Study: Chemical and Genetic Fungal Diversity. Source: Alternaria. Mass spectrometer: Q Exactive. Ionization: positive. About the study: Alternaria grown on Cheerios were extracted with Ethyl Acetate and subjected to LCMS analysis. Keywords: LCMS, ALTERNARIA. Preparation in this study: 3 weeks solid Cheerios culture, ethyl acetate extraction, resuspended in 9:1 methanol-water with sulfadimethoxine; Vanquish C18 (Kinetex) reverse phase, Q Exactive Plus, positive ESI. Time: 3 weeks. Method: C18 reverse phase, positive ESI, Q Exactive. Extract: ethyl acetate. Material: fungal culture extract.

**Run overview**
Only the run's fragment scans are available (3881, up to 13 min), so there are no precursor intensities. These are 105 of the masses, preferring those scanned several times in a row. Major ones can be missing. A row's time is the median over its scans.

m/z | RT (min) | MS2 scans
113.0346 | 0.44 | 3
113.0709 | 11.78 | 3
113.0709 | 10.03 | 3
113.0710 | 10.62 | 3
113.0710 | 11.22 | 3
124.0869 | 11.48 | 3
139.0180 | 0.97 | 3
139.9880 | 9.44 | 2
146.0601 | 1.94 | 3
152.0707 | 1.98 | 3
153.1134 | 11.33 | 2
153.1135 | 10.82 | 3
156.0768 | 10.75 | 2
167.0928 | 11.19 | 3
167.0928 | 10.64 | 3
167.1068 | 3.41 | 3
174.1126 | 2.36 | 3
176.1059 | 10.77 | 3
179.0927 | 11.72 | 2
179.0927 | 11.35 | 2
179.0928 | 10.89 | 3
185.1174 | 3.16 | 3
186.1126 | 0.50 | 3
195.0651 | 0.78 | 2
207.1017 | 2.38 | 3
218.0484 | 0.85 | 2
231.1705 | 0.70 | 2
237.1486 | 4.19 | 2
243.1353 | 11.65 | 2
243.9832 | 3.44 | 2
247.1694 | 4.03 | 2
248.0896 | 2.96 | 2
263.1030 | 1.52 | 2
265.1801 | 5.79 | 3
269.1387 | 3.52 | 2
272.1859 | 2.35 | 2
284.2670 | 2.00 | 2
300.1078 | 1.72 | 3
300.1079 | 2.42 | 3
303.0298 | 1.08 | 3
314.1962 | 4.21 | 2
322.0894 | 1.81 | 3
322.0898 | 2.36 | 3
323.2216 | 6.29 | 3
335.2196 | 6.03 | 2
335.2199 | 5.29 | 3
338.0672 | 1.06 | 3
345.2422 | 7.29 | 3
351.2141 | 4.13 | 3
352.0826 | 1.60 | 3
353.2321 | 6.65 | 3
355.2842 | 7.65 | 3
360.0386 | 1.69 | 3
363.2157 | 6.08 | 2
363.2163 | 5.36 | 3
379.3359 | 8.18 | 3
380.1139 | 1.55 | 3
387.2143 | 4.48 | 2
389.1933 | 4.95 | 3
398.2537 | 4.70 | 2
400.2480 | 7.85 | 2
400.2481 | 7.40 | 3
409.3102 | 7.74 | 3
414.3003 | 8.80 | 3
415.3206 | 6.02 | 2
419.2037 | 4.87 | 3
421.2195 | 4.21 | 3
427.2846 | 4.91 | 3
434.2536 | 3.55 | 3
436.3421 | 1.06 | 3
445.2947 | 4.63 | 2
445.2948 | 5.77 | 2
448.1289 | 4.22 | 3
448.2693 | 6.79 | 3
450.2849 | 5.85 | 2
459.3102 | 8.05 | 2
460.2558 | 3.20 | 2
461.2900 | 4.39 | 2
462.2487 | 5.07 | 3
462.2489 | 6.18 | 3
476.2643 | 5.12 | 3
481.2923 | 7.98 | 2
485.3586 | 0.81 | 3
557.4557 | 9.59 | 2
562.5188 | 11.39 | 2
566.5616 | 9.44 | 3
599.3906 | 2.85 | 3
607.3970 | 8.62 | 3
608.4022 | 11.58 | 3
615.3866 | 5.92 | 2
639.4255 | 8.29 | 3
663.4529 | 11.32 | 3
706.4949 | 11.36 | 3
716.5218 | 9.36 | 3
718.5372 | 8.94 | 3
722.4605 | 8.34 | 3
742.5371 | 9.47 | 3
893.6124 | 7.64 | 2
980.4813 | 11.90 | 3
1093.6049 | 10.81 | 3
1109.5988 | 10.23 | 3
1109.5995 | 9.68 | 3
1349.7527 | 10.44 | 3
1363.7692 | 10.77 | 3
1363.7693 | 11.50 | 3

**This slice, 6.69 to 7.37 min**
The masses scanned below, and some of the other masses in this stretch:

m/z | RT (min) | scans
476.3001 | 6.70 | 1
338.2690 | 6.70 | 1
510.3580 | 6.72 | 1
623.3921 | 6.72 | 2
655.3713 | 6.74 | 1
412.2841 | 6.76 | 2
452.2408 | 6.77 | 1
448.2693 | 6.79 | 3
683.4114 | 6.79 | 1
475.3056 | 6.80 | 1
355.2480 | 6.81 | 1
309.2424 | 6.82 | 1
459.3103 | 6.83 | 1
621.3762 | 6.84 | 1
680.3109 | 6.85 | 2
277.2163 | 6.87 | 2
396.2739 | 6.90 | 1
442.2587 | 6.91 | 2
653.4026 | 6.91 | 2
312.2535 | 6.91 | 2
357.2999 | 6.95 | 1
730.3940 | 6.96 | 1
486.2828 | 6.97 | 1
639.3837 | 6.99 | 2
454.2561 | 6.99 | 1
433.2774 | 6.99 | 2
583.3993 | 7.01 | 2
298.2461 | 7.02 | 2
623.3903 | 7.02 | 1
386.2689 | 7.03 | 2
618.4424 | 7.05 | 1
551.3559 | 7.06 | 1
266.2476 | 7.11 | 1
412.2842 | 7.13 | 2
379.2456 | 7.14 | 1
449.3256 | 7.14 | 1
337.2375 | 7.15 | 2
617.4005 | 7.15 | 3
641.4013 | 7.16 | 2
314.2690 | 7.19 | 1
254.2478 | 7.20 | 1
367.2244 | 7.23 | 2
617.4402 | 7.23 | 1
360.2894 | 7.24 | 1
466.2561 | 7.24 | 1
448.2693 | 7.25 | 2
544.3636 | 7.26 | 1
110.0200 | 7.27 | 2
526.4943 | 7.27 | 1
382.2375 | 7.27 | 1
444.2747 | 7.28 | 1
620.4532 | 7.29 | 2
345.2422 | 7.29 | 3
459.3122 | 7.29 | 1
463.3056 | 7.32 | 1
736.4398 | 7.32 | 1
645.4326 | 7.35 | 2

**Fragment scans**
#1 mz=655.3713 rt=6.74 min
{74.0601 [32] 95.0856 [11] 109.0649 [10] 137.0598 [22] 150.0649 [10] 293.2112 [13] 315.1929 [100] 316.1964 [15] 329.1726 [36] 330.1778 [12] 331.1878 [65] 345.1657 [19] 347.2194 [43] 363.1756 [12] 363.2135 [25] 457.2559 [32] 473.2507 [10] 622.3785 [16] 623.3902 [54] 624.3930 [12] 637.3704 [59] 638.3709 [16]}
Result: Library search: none. Formula: undetermined. By mass alone: 137.0598 C8H9O2+, 109.0649 C7H9O+, 95.0856 C7H11+, 74.0601 C3H8NO+.

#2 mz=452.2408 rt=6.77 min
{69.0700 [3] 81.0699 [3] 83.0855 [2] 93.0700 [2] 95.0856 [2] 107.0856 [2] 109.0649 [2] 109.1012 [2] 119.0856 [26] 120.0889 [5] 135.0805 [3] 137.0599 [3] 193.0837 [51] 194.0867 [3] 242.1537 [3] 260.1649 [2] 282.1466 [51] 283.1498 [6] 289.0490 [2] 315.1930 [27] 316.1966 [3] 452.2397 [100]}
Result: Best ion formula, uncertain: C25H35NNaO5+.
Peaks:
452.2397 C25H35NNaO5+ precursor
315.1930 C18H28NaO3+ loss of C7H7NO2
282.1466 C16H21NNaO2+ loss of C9H14O3
242.1537 C16H20NO+
193.0837 C9H14NaO3+
137.0599 C8H9O2+
135.0805 C9H11O+
119.0856 C9H11+
109.0649 C7H9O+
107.0856 C8H11+
95.0856 C7H11+
81.0699 C6H9+
69.0700 C5H9+

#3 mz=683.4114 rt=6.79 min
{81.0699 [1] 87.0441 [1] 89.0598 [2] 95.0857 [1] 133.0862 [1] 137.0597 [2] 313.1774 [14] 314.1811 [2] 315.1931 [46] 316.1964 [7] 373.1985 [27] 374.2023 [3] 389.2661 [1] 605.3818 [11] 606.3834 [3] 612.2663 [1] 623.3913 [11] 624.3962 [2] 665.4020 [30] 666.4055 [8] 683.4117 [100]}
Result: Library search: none. Formula: undetermined. Neutral losses: H2O to 665.4020, C2H4O2 to 623.3913.

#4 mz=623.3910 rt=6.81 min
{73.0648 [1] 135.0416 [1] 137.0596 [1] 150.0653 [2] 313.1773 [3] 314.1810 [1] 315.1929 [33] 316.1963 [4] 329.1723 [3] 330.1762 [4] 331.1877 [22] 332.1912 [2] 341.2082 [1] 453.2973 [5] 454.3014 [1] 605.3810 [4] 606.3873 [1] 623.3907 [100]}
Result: Best ion formula, uncertain: C36H56NaO7+. This ion alone may not settle the call.
Peaks:
623.3907 C36H56NaO7+ precursor
605.3810 C36H54NaO6+ loss of H2O
453.2973 C27H42NaO4+ loss of C9H14O3
341.2082 C20H30NaO3+
331.1877 C18H28NaO4+
329.1723 C18H26NaO4+
315.1929 C18H28NaO3+
313.1773 C18H26NaO3+

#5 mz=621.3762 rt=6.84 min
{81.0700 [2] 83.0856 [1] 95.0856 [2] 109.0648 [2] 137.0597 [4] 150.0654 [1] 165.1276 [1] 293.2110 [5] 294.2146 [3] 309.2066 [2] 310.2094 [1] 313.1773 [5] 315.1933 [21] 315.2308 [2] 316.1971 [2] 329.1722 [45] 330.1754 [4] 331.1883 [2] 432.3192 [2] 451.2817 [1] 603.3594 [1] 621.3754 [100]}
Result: Best ion formula, uncertain: C36H54NaO7+. This ion alone may not settle the call.
Peaks:
621.3754 C36H54NaO7+ precursor
331.1883 C18H28NaO4+
329.1722 C18H26NaO4+
315.2308 C21H31O2+
315.1933 C18H28NaO3+
313.1773 C18H26NaO3+
293.2110 C18H29O3+
137.0597 C8H9O2+
109.0648 C7H9O+
81.0700 C6H9+

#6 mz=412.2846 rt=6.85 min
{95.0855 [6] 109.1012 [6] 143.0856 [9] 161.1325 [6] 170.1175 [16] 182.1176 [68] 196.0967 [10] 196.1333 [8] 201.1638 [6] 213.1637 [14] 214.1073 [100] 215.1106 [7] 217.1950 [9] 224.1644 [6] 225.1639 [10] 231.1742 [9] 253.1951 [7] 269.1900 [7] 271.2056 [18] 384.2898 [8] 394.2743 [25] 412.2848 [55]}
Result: The ion is C26H38NO3+. Likely class: Prenol lipids.
Peaks:
412.2848 C26H38NO3+ precursor
394.2743 C26H36NO2+ loss of H2O
384.2898 C25H38NO2+ loss of CO
271.2056 C19H27O+ loss of C7H11NO2
269.1900 C19H25O+ loss of C7H13NO2
253.1951 C19H25+ loss of C7H13NO3
231.1742 C16H23O+ loss of C10H15NO2
225.1639 C17H21+ loss of C9H17NO3
224.1644 C13H22NO2+ loss of C13H16O
217.1950 C16H25+ loss of C10H13NO3
213.1637 C16H21+ loss of C10H17NO3
201.1638 C15H21+
196.1333 C11H18NO2+
196.0967 C10H14NO3+
182.1176 C10H16NO2+
170.1175 C9H16NO2+
161.1325 C12H17+
143.0856 C11H11+
109.1012 C8H13+
95.0855 C7H11+

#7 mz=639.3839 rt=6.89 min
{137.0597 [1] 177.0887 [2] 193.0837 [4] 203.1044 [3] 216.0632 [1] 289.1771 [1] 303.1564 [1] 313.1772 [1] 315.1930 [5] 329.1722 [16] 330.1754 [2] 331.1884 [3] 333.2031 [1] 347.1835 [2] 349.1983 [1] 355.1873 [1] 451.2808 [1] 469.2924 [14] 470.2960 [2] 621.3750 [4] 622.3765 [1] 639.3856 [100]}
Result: Best ion formula, uncertain: C36H56NaO8+. A better scan would help confirm this.
Peaks:
639.3856 C36H56NaO8+ precursor
621.3750 C36H54NaO7+ loss of H2O
469.2924 C27H42NaO5+ loss of C9H14O3
451.2808 C27H40NaO4+ loss of C9H16O4
355.1873 C20H28NaO4+
349.1983 C18H30NaO5+
347.1835 C18H28NaO5+
333.2031 C18H30NaO4+
331.1884 C18H28NaO4+
329.1722 C18H26NaO4+
315.1930 C18H28NaO3+
313.1772 C18H26NaO3+
303.1564 C16H24NaO4+
289.1771 C16H26NaO3+
203.1044 C11H16NaO2+
193.0837 C9H14NaO3+
177.0887 C9H14NaO2+
137.0597 C8H9O2+

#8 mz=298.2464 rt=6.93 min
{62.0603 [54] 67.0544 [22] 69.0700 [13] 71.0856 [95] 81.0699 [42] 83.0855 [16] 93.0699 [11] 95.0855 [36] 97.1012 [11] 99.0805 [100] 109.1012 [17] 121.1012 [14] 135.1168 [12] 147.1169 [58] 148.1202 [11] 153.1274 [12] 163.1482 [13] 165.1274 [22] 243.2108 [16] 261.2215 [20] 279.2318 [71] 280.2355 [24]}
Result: Best ion formula, uncertain: C18H33O3+. The selected precursor is its M+1 isotope peak.

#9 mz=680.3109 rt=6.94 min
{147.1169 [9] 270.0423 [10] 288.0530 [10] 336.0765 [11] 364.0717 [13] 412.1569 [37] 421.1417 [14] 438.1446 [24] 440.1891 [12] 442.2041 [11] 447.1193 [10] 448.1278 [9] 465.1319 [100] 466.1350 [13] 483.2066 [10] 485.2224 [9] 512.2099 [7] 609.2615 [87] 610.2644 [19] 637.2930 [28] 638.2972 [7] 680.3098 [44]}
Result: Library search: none. Formula: undetermined. By mass alone: 147.1169 C11H15+.

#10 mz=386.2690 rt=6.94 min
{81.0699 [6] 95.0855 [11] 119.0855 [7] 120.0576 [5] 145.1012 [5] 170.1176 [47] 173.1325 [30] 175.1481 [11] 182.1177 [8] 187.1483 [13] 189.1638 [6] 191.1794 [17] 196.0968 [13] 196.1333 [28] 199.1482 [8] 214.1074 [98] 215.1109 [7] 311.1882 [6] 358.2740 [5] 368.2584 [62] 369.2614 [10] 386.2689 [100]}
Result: Likely formula C24H35NO3 ([M+H]+, ion C24H36NO3+).
Peaks:
386.2689 C24H36NO3+ precursor
368.2584 C24H34NO2+ loss of H2O
358.2740 C23H36NO2+ loss of CO
199.1482 C15H19+ loss of C9H17NO3
196.1333 C11H18NO2+ loss of C13H18O
196.0968 C10H14NO3+ loss of C14H22
191.1794 C14H23+ loss of C10H13NO3
189.1638 C14H21+ loss of C10H15NO3
187.1483 C14H19+ loss of C10H17NO3
182.1177 C10H16NO2+
175.1481 C13H19+
173.1325 C13H17+
170.1176 C9H16NO2+
145.1012 C11H13+
119.0855 C9H11+
95.0855 C7H11+
81.0699 C6H9+

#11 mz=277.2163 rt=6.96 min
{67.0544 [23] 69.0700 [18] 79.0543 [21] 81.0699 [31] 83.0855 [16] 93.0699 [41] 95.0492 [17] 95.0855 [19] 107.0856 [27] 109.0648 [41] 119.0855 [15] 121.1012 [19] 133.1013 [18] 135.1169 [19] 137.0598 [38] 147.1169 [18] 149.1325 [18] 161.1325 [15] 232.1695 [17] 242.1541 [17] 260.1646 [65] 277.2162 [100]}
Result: The ion is C18H29O2+. Likely class: Fatty Acyls.
Peaks:
277.2162 C18H29O2+ precursor
161.1325 C12H17+ loss of C6H12O2
149.1325 C11H17+ loss of C7H12O2
147.1169 C11H15+ loss of C7H14O2
137.0598 C8H9O2+ loss of C10H20
135.1169 C10H15+ loss of C8H14O2
119.0855 C9H11+ loss of C9H18O2
109.0648 C7H9O+ loss of C11H20O
107.0856 C8H11+ loss of C10H18O2
95.0855 C7H11+ loss of C11H18O2
95.0492 C6H7O+ loss of C12H22O
93.0699 C7H9+ loss of C11H20O2
83.0855 C6H11+ loss of C12H18O2
81.0699 C6H9+ loss of C12H20O2
79.0543 C6H7+ loss of C12H22O2
69.0700 C5H9+
67.0544 C5H7+

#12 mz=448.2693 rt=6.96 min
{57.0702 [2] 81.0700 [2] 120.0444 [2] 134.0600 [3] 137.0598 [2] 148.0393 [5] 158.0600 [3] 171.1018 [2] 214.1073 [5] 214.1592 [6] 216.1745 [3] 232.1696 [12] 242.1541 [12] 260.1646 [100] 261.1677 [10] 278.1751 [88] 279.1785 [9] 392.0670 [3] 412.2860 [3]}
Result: Best ion formula, uncertain: C25H38NO6+. A better scan would help confirm this.
Peaks:
278.1751 C16H24NO3+ loss of C9H14O3
260.1646 C16H22NO2+ loss of C9H16O4
242.1541 C16H20NO+
232.1696 C15H22NO+
214.1592 C15H20N+
214.1073 C10H16NO4+
148.0393 C8H6NO2+

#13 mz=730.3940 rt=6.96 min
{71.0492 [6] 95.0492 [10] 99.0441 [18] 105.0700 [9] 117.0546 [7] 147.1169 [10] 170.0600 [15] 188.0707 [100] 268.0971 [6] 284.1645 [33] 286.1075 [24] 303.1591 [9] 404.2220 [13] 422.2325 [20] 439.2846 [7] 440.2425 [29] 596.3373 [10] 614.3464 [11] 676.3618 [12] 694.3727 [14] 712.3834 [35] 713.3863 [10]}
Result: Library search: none. Ranked ion formulas (unconfirmed): C43H56NO9+, score 0.64; C44H54F2NO6+, score 0.33. If right, neutral C43H55NO9, [M+H]+. If C43H56NO9+: peaks explained: 712.3834 C43H54NO8+, 694.3727 C43H52NO7+, 676.3618 C43H50NO6+, 614.3464 C38H48NO6+, 596.3373 C38H46NO5+, 440.2425 C26H34NO5+, 439.2846 C28H39O4+, 422.2325 C26H32NO4+, 404.2220 C26H30NO3+, 303.1591 C18H23O4+, 286.1075 C16H16NO4+, 284.1645 C18H22NO2+, 268.0971 C16H14NO3+, 188.0707 C11H10NO2+, 170.0600 C11H8NO+, 147.1169 C11H15+, 117.0546 C5H9O3+, 105.0700 C8H9+, 99.0441 C5H7O2+, 95.0492 C6H7O+, 71.0492 C4H7O+. Neutral losses: H2O to 712.3834, 2 H2O to 694.3727, 3 H2O to 676.3618.

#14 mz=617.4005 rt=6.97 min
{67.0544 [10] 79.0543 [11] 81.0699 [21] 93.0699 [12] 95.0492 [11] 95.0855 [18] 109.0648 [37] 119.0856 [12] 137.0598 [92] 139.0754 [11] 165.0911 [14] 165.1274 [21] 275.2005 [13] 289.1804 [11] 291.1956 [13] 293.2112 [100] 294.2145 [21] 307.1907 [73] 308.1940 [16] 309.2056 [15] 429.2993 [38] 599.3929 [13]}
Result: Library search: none. Ranked ion formulas (unconfirmed): C31H57N2O10+, score 0.81. If C31H57N2O10+: assigned product ions: 309.2056 C18H29O4+, 307.1907 C18H27O4+, 293.2112 C18H29O3+, 291.1956 C18H27O3+, 289.1804 C18H25O3+, 275.2005 C18H27O2+, 165.1274 C11H17O+, 165.0911 C10H13O2+, 139.0754 C8H11O2+, 137.0598 C8H9O2+, 119.0856 C9H11+, 109.0648 C7H9O+, 95.0855 C7H11+, 95.0492 C6H7O+, 93.0699 C7H9+, 81.0699 C6H9+, 79.0543 C6H7+, 67.0544 C5H7+.

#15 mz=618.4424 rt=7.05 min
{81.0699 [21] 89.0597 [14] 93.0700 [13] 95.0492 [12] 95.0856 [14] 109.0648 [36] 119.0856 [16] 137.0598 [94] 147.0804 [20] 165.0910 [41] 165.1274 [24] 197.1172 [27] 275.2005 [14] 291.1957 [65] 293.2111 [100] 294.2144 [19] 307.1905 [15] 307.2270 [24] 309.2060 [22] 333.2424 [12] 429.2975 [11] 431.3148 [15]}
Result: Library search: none. Formula: undetermined. By mass alone: 165.1274 C11H17O+, 119.0856 C9H11+, 109.0648 C7H9O+, 95.0856 C7H11+, 95.0492 C6H7O+, 93.0700 C7H9+, 89.0597 C4H9O2+, 81.0699 C6H9+.

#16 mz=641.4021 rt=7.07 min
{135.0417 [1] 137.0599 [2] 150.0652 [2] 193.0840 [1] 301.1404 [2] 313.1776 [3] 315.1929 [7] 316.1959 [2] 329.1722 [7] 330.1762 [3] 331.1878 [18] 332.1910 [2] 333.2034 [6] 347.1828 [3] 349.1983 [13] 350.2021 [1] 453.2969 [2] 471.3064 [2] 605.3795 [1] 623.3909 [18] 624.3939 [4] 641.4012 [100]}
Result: Likely formula C36H58O8 ([M+Na]+, ion C36H58NaO8+).
Peaks:
641.4012 C36H58NaO8+ precursor
623.3909 C36H56NaO7+ loss of H2O
453.2969 C27H42NaO4+ loss of C9H16O4
349.1983 C18H30NaO5+
347.1828 C18H28NaO5+
333.2034 C18H30NaO4+
331.1878 C18H28NaO4+
329.1722 C18H26NaO4+
315.1929 C18H28NaO3+
313.1776 C18H26NaO3+
301.1404 C16H22NaO4+
193.0840 C9H14NaO3+
137.0599 C8H9O2+
135.0417 C6H8NaO2+

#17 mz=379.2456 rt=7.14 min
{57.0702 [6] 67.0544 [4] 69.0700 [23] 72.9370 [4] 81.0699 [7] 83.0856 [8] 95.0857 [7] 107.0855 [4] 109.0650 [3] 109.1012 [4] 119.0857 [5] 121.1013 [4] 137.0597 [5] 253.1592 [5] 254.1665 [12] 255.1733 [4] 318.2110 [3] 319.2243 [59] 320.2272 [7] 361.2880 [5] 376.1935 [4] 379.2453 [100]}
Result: Best ion formula, uncertain: C20H36NaO5+.
Candidates for C20H36O5 [M+Na]+, with the chance of each:
0.11 CC1(C)CCCC2(C)C1C(O)C(O)C1(C)OC(C)(C(O)CO)CCC21
0.89 none of these
Peaks:
379.2453 C20H36NaO5+ precursor
319.2243 C18H32NaO3+ loss of C2H4O2
137.0597 C8H9O2+
119.0857 C9H11+
109.1012 C8H13+
109.0650 C7H9O+
107.0855 C8H11+
95.0857 C7H11+
83.0856 C6H11+
81.0699 C6H9+
69.0700 C5H9+
67.0544 C5H7+
57.0702 C4H9+

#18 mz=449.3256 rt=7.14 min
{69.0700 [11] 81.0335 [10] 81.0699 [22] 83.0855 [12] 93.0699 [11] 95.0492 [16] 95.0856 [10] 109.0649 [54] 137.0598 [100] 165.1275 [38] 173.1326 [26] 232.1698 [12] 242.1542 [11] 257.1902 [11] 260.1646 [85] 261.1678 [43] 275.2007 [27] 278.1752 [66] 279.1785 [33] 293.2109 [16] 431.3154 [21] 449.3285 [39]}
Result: Best ion formula, uncertain: C27H45O5+.
Peaks:
449.3285 C27H45O5+ precursor
431.3154 C27H43O4+ loss of H2O
293.2109 C18H29O3+ loss of C9H16O2
275.2007 C18H27O2+ loss of C9H18O3
257.1902 C18H25O+ loss of C9H20O4
173.1326 C13H17+
165.1275 C11H17O+
137.0598 C8H9O2+
109.0649 C7H9O+
95.0856 C7H11+
95.0492 C6H7O+
93.0699 C7H9+
83.0855 C6H11+
81.0699 C6H9+
81.0335 C5H5O+
69.0700 C5H9+

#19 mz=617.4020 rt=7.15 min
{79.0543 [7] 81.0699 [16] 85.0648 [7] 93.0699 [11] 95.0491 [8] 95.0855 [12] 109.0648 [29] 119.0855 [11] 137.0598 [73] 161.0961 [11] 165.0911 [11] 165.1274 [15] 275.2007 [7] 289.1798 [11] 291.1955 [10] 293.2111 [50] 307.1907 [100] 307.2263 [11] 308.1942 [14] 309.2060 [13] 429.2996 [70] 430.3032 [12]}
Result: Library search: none. Ranked ion formulas (unconfirmed): C34H58NaO8+, score 0.27. By mass alone: 165.1274 C11H17O+, 119.0855 C9H11+, 109.0648 C7H9O+, 95.0855 C7H11+, 95.0491 C6H7O+, 93.0699 C7H9+, 85.0648 C5H9O+, 81.0699 C6H9+, 79.0543 C6H7+.

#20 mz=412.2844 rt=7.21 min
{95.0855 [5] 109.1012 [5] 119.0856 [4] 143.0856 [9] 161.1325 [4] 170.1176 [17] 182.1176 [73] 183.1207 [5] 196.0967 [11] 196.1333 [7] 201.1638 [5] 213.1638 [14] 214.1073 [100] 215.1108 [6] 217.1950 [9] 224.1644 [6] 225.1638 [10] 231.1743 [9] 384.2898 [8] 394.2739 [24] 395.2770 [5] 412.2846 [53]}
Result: The ion is C26H38NO3+. Likely class: Prenol lipids.
Peaks:
412.2846 C26H38NO3+ precursor
394.2739 C26H36NO2+ loss of H2O
384.2898 C25H38NO2+ loss of CO
231.1743 C16H23O+ loss of C10H15NO2
225.1638 C17H21+ loss of C9H17NO3
224.1644 C13H22NO2+ loss of C13H16O
217.1950 C16H25+ loss of C10H13NO3
213.1638 C16H21+ loss of C10H17NO3
201.1638 C15H21+
196.1333 C11H18NO2+
196.0967 C10H14NO3+
182.1176 C10H16NO2+
170.1176 C9H16NO2+
161.1325 C12H17+
143.0856 C11H11+
119.0856 C9H11+
109.1012 C8H13+
95.0855 C7H11+

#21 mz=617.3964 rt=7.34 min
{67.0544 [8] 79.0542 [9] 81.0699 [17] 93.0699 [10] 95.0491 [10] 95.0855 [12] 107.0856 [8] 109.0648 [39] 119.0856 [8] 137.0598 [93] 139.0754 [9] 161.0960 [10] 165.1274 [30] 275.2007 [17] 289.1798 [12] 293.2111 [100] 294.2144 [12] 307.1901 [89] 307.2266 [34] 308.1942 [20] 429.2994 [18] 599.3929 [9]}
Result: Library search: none. Formula: undetermined. By mass alone: 165.1274 C11H17O+, 119.0856 C9H11+, 109.0648 C7H9O+, 107.0856 C8H11+, 95.0855 C7H11+, 95.0491 C6H7O+, 93.0699 C7H9+, 81.0699 C6H9+, 79.0542 C6H7+, 67.0544 C5H7+.

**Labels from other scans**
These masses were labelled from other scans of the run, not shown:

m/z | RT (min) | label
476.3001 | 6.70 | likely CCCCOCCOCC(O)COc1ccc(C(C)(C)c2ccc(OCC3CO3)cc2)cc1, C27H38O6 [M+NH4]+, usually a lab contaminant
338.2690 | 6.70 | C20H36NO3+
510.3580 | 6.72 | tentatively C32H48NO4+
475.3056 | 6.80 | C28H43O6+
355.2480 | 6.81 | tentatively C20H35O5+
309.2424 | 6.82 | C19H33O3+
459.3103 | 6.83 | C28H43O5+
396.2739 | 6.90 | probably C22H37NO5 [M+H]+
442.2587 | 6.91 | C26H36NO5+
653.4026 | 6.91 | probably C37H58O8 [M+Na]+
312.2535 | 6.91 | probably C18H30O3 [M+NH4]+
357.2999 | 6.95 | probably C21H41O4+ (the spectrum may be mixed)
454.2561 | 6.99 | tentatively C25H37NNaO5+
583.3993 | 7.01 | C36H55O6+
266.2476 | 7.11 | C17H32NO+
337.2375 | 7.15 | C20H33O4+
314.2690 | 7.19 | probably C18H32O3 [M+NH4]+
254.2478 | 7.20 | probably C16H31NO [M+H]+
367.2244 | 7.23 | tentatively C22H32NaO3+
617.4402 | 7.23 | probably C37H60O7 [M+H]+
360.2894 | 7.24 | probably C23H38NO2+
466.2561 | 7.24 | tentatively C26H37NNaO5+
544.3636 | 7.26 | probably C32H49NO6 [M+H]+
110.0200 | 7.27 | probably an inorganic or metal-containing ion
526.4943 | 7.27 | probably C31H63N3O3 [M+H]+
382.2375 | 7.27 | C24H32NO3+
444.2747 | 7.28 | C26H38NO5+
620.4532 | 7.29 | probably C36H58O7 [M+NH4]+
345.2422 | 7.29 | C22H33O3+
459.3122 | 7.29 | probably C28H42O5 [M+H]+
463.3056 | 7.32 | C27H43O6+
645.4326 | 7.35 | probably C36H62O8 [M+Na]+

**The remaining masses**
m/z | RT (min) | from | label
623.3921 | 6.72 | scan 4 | tentatively C36H56NaO7+
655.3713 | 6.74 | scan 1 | unknown
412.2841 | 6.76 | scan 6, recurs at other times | C26H38NO3+ (perhaps background, or a peak's tail)
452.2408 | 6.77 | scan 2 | tentatively C25H35NNaO5+
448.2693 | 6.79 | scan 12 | tentatively C25H38NO6+
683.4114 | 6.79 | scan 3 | unknown
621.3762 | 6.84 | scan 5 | tentatively C36H54NaO7+
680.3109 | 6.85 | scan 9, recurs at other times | unknown (perhaps background, or a peak's tail)
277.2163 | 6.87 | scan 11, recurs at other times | C18H29O2+ (perhaps background, or a peak's tail)
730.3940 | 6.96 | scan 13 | unknown
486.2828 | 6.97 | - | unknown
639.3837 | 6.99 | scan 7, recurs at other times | tentatively C36H56NaO8+ (perhaps background, or a peak's tail)
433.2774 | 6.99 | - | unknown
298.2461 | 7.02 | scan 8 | perhaps an isotope peak of C18H33O3+
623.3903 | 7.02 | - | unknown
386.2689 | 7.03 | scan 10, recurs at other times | probably C24H35NO3 [M+H]+ (perhaps background, or a peak's tail)
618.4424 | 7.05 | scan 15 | unknown
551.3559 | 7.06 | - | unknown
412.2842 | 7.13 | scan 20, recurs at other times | C26H38NO3+ (perhaps background, or a peak's tail)
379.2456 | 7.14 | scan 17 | tentatively C20H36NaO5+
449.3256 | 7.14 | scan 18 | tentatively C27H45O5+
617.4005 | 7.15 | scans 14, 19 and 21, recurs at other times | unknown (perhaps background, or a peak's tail)
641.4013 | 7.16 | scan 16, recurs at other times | probably C36H58O8 [M+Na]+ (perhaps background, or a peak's tail)
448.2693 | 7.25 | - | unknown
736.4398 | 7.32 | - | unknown